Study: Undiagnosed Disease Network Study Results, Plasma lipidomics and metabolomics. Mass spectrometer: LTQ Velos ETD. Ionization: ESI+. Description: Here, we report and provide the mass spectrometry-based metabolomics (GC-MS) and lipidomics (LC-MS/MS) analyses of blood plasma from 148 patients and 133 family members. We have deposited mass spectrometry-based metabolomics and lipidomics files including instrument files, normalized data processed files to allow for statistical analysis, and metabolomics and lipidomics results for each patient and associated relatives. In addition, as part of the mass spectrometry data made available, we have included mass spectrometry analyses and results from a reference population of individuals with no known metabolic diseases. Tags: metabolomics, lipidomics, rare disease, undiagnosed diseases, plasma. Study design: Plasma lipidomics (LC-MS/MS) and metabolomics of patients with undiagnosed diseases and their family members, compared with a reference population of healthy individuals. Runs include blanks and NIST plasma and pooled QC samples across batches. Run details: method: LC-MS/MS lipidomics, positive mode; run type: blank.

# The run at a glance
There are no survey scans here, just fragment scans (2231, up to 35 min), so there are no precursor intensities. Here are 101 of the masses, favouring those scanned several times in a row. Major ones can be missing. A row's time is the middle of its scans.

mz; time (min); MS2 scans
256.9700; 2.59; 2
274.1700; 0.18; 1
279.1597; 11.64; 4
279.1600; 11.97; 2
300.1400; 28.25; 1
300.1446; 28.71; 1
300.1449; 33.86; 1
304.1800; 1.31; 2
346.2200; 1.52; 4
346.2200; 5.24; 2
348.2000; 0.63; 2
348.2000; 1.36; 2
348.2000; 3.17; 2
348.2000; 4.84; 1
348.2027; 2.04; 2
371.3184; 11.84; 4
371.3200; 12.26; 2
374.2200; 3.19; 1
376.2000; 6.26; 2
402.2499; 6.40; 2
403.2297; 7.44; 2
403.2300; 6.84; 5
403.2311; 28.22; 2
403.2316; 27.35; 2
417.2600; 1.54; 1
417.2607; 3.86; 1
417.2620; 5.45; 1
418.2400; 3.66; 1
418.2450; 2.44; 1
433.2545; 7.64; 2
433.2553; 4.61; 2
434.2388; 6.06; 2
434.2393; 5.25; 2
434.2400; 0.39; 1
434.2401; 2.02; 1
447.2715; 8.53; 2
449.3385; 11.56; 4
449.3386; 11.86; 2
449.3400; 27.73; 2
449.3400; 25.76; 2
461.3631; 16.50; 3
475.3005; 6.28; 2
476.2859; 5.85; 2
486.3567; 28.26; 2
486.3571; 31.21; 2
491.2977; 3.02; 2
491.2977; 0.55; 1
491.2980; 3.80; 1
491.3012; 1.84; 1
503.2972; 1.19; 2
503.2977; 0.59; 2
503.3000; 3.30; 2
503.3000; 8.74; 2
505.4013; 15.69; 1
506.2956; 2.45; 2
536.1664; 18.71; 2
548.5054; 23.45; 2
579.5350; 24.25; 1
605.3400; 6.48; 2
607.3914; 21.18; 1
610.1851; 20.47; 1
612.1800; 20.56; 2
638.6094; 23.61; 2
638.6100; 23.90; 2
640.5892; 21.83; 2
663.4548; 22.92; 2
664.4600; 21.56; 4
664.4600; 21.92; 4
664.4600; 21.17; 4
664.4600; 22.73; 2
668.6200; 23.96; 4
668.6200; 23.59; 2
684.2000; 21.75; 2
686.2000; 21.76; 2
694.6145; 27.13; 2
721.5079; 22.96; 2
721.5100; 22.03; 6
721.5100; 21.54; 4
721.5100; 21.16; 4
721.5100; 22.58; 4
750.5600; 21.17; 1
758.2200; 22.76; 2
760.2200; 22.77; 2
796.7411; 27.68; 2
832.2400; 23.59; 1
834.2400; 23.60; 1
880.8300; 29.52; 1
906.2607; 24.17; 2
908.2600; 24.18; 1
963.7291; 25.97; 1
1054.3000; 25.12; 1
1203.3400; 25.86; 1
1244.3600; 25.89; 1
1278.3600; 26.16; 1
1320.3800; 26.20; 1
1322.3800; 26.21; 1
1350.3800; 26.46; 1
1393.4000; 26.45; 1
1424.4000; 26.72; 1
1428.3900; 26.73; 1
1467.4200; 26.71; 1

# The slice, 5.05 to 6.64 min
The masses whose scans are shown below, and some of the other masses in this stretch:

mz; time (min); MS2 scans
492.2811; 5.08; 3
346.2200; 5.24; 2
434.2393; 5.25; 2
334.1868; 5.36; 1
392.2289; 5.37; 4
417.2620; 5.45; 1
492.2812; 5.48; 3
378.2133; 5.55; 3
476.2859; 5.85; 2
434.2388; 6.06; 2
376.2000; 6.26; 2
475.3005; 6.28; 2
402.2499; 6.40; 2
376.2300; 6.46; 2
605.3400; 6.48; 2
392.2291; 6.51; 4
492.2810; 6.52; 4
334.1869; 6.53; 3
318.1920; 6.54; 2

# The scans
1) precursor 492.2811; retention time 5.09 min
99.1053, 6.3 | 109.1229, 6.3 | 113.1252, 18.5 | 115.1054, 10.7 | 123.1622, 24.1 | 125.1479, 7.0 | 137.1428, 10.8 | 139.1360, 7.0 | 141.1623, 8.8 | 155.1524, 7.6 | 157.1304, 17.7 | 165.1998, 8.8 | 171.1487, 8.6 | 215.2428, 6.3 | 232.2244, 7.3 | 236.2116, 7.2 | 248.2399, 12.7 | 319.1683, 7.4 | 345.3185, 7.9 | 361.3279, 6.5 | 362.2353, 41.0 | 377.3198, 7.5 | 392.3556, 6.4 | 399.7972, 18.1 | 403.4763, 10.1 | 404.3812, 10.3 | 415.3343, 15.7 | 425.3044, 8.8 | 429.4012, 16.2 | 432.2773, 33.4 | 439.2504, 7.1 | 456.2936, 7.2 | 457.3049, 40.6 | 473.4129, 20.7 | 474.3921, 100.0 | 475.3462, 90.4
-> Composition C23H42NO10+; not identified further. This scan alone may not settle the call. Some main peaks are unassigned, so the spectrum may be mixed.

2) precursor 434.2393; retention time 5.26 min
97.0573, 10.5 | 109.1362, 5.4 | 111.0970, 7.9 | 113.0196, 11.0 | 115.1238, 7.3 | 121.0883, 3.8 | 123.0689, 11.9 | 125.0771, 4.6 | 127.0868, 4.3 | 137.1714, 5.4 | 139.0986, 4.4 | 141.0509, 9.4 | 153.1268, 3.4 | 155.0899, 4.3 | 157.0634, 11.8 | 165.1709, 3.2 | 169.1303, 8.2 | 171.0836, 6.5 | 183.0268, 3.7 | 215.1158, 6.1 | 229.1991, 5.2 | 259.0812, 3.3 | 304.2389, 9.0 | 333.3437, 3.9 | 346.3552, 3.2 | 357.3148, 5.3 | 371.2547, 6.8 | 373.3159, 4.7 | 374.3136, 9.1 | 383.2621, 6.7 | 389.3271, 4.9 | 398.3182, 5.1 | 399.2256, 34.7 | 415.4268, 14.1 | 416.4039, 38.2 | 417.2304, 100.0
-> Ion formula probably C20H36NO9+. This scan alone may not settle the call. Some main peaks are unassigned, so the spectrum may be mixed.

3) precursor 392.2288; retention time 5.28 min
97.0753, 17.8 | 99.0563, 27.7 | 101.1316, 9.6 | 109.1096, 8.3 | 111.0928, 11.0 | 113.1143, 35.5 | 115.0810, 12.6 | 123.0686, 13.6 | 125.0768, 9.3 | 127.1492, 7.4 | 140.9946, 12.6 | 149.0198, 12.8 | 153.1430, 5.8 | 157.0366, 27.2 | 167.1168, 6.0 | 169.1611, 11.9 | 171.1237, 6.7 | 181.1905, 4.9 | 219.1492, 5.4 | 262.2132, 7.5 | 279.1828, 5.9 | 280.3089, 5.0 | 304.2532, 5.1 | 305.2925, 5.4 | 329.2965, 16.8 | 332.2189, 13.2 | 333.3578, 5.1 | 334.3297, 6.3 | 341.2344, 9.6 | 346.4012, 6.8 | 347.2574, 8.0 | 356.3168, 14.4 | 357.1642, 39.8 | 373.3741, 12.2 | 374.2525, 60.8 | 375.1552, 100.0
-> Ion formula probably C18H34NO8+. This scan alone may not settle the call. Some main peaks are unassigned, so the spectrum may be mixed.

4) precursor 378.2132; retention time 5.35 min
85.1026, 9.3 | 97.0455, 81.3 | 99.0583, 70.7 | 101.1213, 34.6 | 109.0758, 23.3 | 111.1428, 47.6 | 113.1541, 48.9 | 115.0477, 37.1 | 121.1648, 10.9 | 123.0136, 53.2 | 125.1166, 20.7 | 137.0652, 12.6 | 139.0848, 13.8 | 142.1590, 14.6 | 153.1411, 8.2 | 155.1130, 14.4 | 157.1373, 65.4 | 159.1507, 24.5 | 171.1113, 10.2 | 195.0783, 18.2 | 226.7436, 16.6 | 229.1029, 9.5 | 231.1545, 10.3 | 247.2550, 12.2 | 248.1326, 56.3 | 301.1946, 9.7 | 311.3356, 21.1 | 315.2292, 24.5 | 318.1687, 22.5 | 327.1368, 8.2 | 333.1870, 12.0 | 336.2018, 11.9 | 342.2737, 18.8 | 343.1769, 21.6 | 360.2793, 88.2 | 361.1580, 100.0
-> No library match. No formula scored well. Losses from the precursor: H2O + NH3 to 343.1769, C2H2O to 336.2018. Low-mass fragments fit 142.1590 C9H20N+, 109.0758 C6H9N2+.

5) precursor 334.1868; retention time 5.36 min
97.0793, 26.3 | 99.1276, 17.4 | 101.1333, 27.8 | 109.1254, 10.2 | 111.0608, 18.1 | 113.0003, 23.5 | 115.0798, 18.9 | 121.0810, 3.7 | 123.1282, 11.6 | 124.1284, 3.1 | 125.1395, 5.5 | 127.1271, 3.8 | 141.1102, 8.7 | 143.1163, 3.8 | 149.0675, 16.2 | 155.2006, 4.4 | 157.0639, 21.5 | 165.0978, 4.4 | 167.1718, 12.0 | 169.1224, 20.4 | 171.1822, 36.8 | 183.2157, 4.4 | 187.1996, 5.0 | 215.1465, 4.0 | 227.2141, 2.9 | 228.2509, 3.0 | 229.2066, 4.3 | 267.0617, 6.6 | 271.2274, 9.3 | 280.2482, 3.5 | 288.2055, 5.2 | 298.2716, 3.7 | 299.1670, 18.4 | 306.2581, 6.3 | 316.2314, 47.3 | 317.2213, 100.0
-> Composition C15H28NO7+; not identified further. This scan alone may not settle the call. Some main peaks are unassigned, so the spectrum may be mixed.

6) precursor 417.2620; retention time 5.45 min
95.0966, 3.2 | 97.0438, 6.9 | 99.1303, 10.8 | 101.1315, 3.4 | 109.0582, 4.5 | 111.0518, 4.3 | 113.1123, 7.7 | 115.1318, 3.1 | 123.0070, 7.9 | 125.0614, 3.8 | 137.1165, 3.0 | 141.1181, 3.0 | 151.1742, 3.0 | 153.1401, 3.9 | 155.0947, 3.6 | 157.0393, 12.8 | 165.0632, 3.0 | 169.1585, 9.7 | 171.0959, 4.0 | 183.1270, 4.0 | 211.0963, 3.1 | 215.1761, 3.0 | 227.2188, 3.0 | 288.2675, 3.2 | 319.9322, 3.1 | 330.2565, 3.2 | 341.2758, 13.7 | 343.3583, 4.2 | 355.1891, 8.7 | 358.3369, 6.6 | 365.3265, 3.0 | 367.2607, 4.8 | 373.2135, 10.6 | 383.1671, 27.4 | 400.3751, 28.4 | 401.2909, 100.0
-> Ion formula probably C18H42O8P+. This ion alone may not settle the call. Some main peaks are unassigned, so the spectrum may be mixed.

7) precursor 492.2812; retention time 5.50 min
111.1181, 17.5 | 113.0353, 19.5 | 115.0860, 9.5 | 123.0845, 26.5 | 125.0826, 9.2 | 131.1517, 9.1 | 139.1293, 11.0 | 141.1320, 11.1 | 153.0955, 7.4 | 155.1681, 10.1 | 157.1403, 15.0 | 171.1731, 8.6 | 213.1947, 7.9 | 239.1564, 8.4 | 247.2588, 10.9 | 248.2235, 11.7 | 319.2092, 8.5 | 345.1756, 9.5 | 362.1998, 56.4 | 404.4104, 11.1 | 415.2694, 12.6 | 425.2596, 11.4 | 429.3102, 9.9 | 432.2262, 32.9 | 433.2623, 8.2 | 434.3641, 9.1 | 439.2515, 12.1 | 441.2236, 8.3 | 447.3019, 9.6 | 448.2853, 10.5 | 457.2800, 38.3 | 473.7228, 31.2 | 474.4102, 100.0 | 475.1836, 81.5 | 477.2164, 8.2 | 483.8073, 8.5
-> Composition C23H42NO10+; not identified further. This scan alone may not settle the call.

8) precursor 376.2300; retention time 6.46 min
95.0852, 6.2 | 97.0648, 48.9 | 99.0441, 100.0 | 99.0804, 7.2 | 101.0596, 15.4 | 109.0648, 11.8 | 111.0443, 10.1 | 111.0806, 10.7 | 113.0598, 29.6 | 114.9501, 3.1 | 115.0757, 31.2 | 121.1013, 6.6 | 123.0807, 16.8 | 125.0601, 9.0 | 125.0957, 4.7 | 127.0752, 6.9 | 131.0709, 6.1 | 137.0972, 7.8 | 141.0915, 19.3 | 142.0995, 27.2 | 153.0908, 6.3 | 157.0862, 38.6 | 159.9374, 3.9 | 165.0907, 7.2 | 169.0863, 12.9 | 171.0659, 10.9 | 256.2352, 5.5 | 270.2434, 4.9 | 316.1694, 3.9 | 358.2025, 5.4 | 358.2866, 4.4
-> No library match. Tentative formulas, best first: C16H35NNaO7+ 0.72. The first would be C16H35NO7 as [M+Na]+. Assuming C16H35NNaO7+: fragment formulas: 171.0659 C8H11O4+, 169.0863 C9H13O3+, 165.0907 C10H13O2+, 157.0862 C8H13O3+, 153.0908 C9H13O2+, 141.0915 C8H13O2+, 137.0972 C9H13O+, 131.0709 C6H11O3+, 127.0752 C7H11O2+, 125.0957 C8H13O+, 125.0601 C7H9O2+, 123.0807 C8H11O+, 121.1013 C9H13+, 115.0757 C6H11O2+, 113.0598 C6H9O2+, 111.0806 C7H11O+, 111.0443 C6H7O2+, 109.0648 C7H9O+, 101.0596 C5H9O2+, 99.0804 C6H11O+, 99.0441 C5H7O2+, 97.0648 C6H9O+, 95.0852 C7H11+.

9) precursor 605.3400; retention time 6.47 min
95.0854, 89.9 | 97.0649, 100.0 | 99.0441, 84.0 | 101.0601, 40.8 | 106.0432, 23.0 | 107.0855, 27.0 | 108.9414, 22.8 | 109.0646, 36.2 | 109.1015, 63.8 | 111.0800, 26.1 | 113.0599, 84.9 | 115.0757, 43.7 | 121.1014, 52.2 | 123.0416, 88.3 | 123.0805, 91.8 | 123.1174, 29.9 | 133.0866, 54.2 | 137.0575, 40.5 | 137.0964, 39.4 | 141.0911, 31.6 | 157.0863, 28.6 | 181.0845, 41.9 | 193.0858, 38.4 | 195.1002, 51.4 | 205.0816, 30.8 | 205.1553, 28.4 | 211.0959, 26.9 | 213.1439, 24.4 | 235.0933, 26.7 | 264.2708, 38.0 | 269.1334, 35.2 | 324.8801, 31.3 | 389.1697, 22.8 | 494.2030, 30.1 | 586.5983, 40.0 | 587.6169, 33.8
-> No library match. No formula scored well. Low-mass fragments fit 157.0863 C8H13O3+, 141.0911 C8H13O2+, 137.0964 C9H13O+, 133.0866 C6H13O3+, 123.1174 C9H15+, 123.0805 C8H11O+, 121.1014 C9H13+, 115.0757 C6H11O2+, 113.0599 C6H9O2+, 109.1015 C8H13+, 107.0855 C8H11+, 101.0601 C5H9O2+, 99.0441 C5H7O2+, 97.0649 C6H9O+, 95.0854 C7H11+.

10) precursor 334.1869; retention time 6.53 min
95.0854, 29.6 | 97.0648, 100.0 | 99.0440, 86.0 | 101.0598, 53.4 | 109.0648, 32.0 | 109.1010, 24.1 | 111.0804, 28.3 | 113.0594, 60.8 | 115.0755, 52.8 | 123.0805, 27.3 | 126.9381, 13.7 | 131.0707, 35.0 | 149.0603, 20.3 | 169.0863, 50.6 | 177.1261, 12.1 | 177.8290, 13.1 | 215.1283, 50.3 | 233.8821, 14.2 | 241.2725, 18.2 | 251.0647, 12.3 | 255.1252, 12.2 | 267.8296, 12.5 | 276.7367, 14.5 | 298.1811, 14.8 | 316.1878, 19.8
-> Ion C15H28NO7+, likely [M+NH4]+ of C15H24O7; structure open. This scan alone may not settle the call. (p = 0.75).
Peaks:
  m/z 95.0854 C7H11+
  m/z 97.0648 C6H9O+
  m/z 99.0440 C5H7O2+
  m/z 101.0598 C5H9O2+
  m/z 109.0648 C7H9O+
  m/z 109.1010 C8H13+
  m/z 111.0804 C7H11O+
  m/z 113.0594 C6H9O2+
  m/z 115.0755 C6H11O2+
  m/z 123.0805 C8H11O+
  m/z 131.0707 C6H11O3+
  m/z 149.0603 C9H9O2+
  m/z 169.0863 C9H13O3+
  m/z 215.1283 C11H19O4+

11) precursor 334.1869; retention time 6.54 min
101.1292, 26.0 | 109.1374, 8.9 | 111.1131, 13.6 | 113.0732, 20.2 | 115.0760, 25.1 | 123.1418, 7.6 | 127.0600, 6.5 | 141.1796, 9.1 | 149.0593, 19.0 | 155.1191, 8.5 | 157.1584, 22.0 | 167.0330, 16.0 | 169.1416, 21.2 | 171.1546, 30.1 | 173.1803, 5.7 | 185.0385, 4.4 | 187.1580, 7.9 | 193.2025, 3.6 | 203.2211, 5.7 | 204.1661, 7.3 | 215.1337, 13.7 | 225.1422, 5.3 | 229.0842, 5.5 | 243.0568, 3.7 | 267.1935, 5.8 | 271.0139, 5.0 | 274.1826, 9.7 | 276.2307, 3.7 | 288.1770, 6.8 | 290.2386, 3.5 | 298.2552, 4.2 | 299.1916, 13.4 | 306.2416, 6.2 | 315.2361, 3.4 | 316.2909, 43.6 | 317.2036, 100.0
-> Composition C15H28NO7+; not identified further. This scan alone may not settle the call.

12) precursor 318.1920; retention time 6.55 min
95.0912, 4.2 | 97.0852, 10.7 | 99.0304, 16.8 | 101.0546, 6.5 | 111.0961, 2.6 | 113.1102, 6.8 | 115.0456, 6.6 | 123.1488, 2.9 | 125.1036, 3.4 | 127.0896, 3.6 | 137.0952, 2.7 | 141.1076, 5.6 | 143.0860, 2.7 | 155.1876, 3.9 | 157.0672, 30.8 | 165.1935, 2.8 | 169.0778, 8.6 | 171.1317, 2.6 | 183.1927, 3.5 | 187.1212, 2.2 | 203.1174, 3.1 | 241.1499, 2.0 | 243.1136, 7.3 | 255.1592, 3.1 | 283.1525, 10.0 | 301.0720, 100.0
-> Composition C15H28NO6+; not identified further. This scan alone may not settle the call. Some main peaks are unassigned, so the spectrum may be mixed.

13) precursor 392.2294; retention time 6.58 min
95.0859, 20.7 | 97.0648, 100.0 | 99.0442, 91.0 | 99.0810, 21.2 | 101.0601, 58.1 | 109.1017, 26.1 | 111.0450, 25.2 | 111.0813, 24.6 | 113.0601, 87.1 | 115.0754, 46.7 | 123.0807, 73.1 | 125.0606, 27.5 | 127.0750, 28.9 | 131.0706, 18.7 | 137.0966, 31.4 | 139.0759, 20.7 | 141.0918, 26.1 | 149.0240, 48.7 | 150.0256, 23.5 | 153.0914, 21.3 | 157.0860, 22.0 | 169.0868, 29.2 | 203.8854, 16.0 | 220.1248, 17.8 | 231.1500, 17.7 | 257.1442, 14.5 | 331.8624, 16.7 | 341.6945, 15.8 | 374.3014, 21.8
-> Ion formula probably C18H34NO8+. (p = 0.64).
Peaks:
  m/z 95.0859 C7H11+
  m/z 97.0648 C6H9O+
  m/z 99.0442 C5H7O2+
  m/z 99.0810 C6H11O+
  m/z 101.0601 C5H9O2+
  m/z 109.1017 C8H13+
  m/z 111.0450 C6H7O2+
  m/z 111.0813 C7H11O+
  m/z 113.0601 C6H9O2+
  m/z 115.0754 C6H11O2+
  m/z 123.0807 C8H11O+
  m/z 125.0606 C7H9O2+
  m/z 127.0750 C7H11O2+
  m/z 131.0706 C6H11O3+
  m/z 137.0966 C9H13O+
  m/z 139.0759 C8H11O2+
  m/z 141.0918 C8H13O2+
  m/z 149.0240 C8H5O3+
  m/z 153.0914 C9H13O2+
  m/z 157.0860 C8H13O3+
  m/z 169.0868 C9H13O3+

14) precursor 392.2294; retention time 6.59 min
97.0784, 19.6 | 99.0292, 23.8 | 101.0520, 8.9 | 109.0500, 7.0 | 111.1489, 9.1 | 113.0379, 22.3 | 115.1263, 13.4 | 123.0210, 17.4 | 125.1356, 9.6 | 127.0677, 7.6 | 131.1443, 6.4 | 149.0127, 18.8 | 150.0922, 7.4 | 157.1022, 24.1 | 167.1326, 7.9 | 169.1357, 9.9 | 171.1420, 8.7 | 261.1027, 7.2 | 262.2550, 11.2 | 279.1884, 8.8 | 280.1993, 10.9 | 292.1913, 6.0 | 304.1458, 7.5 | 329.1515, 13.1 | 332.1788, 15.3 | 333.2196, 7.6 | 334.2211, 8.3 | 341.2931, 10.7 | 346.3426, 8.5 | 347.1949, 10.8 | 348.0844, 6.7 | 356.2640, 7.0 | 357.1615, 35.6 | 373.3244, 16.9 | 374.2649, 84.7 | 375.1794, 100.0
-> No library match. No formula scored well. Low-mass fragments fit 157.1022 C12H13+, 150.0922 C9H12NO+, 109.0500 C3H9O4+.

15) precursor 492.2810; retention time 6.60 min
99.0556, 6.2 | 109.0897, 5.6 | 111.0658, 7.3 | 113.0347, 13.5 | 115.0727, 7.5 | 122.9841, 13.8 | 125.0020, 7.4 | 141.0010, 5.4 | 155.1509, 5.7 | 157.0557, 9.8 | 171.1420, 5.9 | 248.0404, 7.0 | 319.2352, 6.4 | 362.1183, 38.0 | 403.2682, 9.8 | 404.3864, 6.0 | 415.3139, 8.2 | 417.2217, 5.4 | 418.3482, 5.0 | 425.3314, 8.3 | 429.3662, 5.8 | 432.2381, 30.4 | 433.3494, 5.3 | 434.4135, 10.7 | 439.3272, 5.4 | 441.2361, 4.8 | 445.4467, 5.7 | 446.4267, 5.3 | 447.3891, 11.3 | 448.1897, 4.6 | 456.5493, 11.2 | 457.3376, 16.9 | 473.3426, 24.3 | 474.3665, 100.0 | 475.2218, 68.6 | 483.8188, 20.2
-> Composition C23H42NO10+; not identified further. This scan alone may not settle the call.

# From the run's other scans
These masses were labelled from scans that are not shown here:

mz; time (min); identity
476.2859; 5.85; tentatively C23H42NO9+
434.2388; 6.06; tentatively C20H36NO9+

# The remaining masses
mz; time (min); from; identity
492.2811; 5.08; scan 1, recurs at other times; probably C23H42NO10+ (the spectrum may be mixed) (perhaps background, or a peak's tail)
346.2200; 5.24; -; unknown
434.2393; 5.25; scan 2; tentatively C20H36NO9+ (the spectrum may be mixed)
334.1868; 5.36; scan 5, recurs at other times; probably C15H28NO7+ (the spectrum may be mixed) (perhaps background, or a peak's tail)
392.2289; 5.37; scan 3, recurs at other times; tentatively C18H34NO8+ (the spectrum may be mixed) (perhaps background, or a peak's tail)
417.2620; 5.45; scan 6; tentatively C18H42O8P+ (the spectrum may be mixed)
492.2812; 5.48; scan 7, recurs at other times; probably C23H42NO10+ (perhaps background, or a peak's tail)
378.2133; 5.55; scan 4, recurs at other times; unknown (perhaps background, or a peak's tail)
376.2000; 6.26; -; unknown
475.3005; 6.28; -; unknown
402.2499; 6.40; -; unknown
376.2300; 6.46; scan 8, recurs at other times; unknown (perhaps background, or a peak's tail)
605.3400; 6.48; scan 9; unknown
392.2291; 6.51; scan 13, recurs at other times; tentatively C18H34NO8+ (perhaps background, or a peak's tail)
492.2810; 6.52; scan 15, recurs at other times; probably C23H42NO10+ (perhaps background, or a peak's tail)
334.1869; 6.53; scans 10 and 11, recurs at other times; probably C15H24O7 [M+NH4]+ (perhaps background, or a peak's tail)
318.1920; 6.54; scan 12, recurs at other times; probably C15H28NO6+ (the spectrum may be mixed) (perhaps background, or a peak's tail)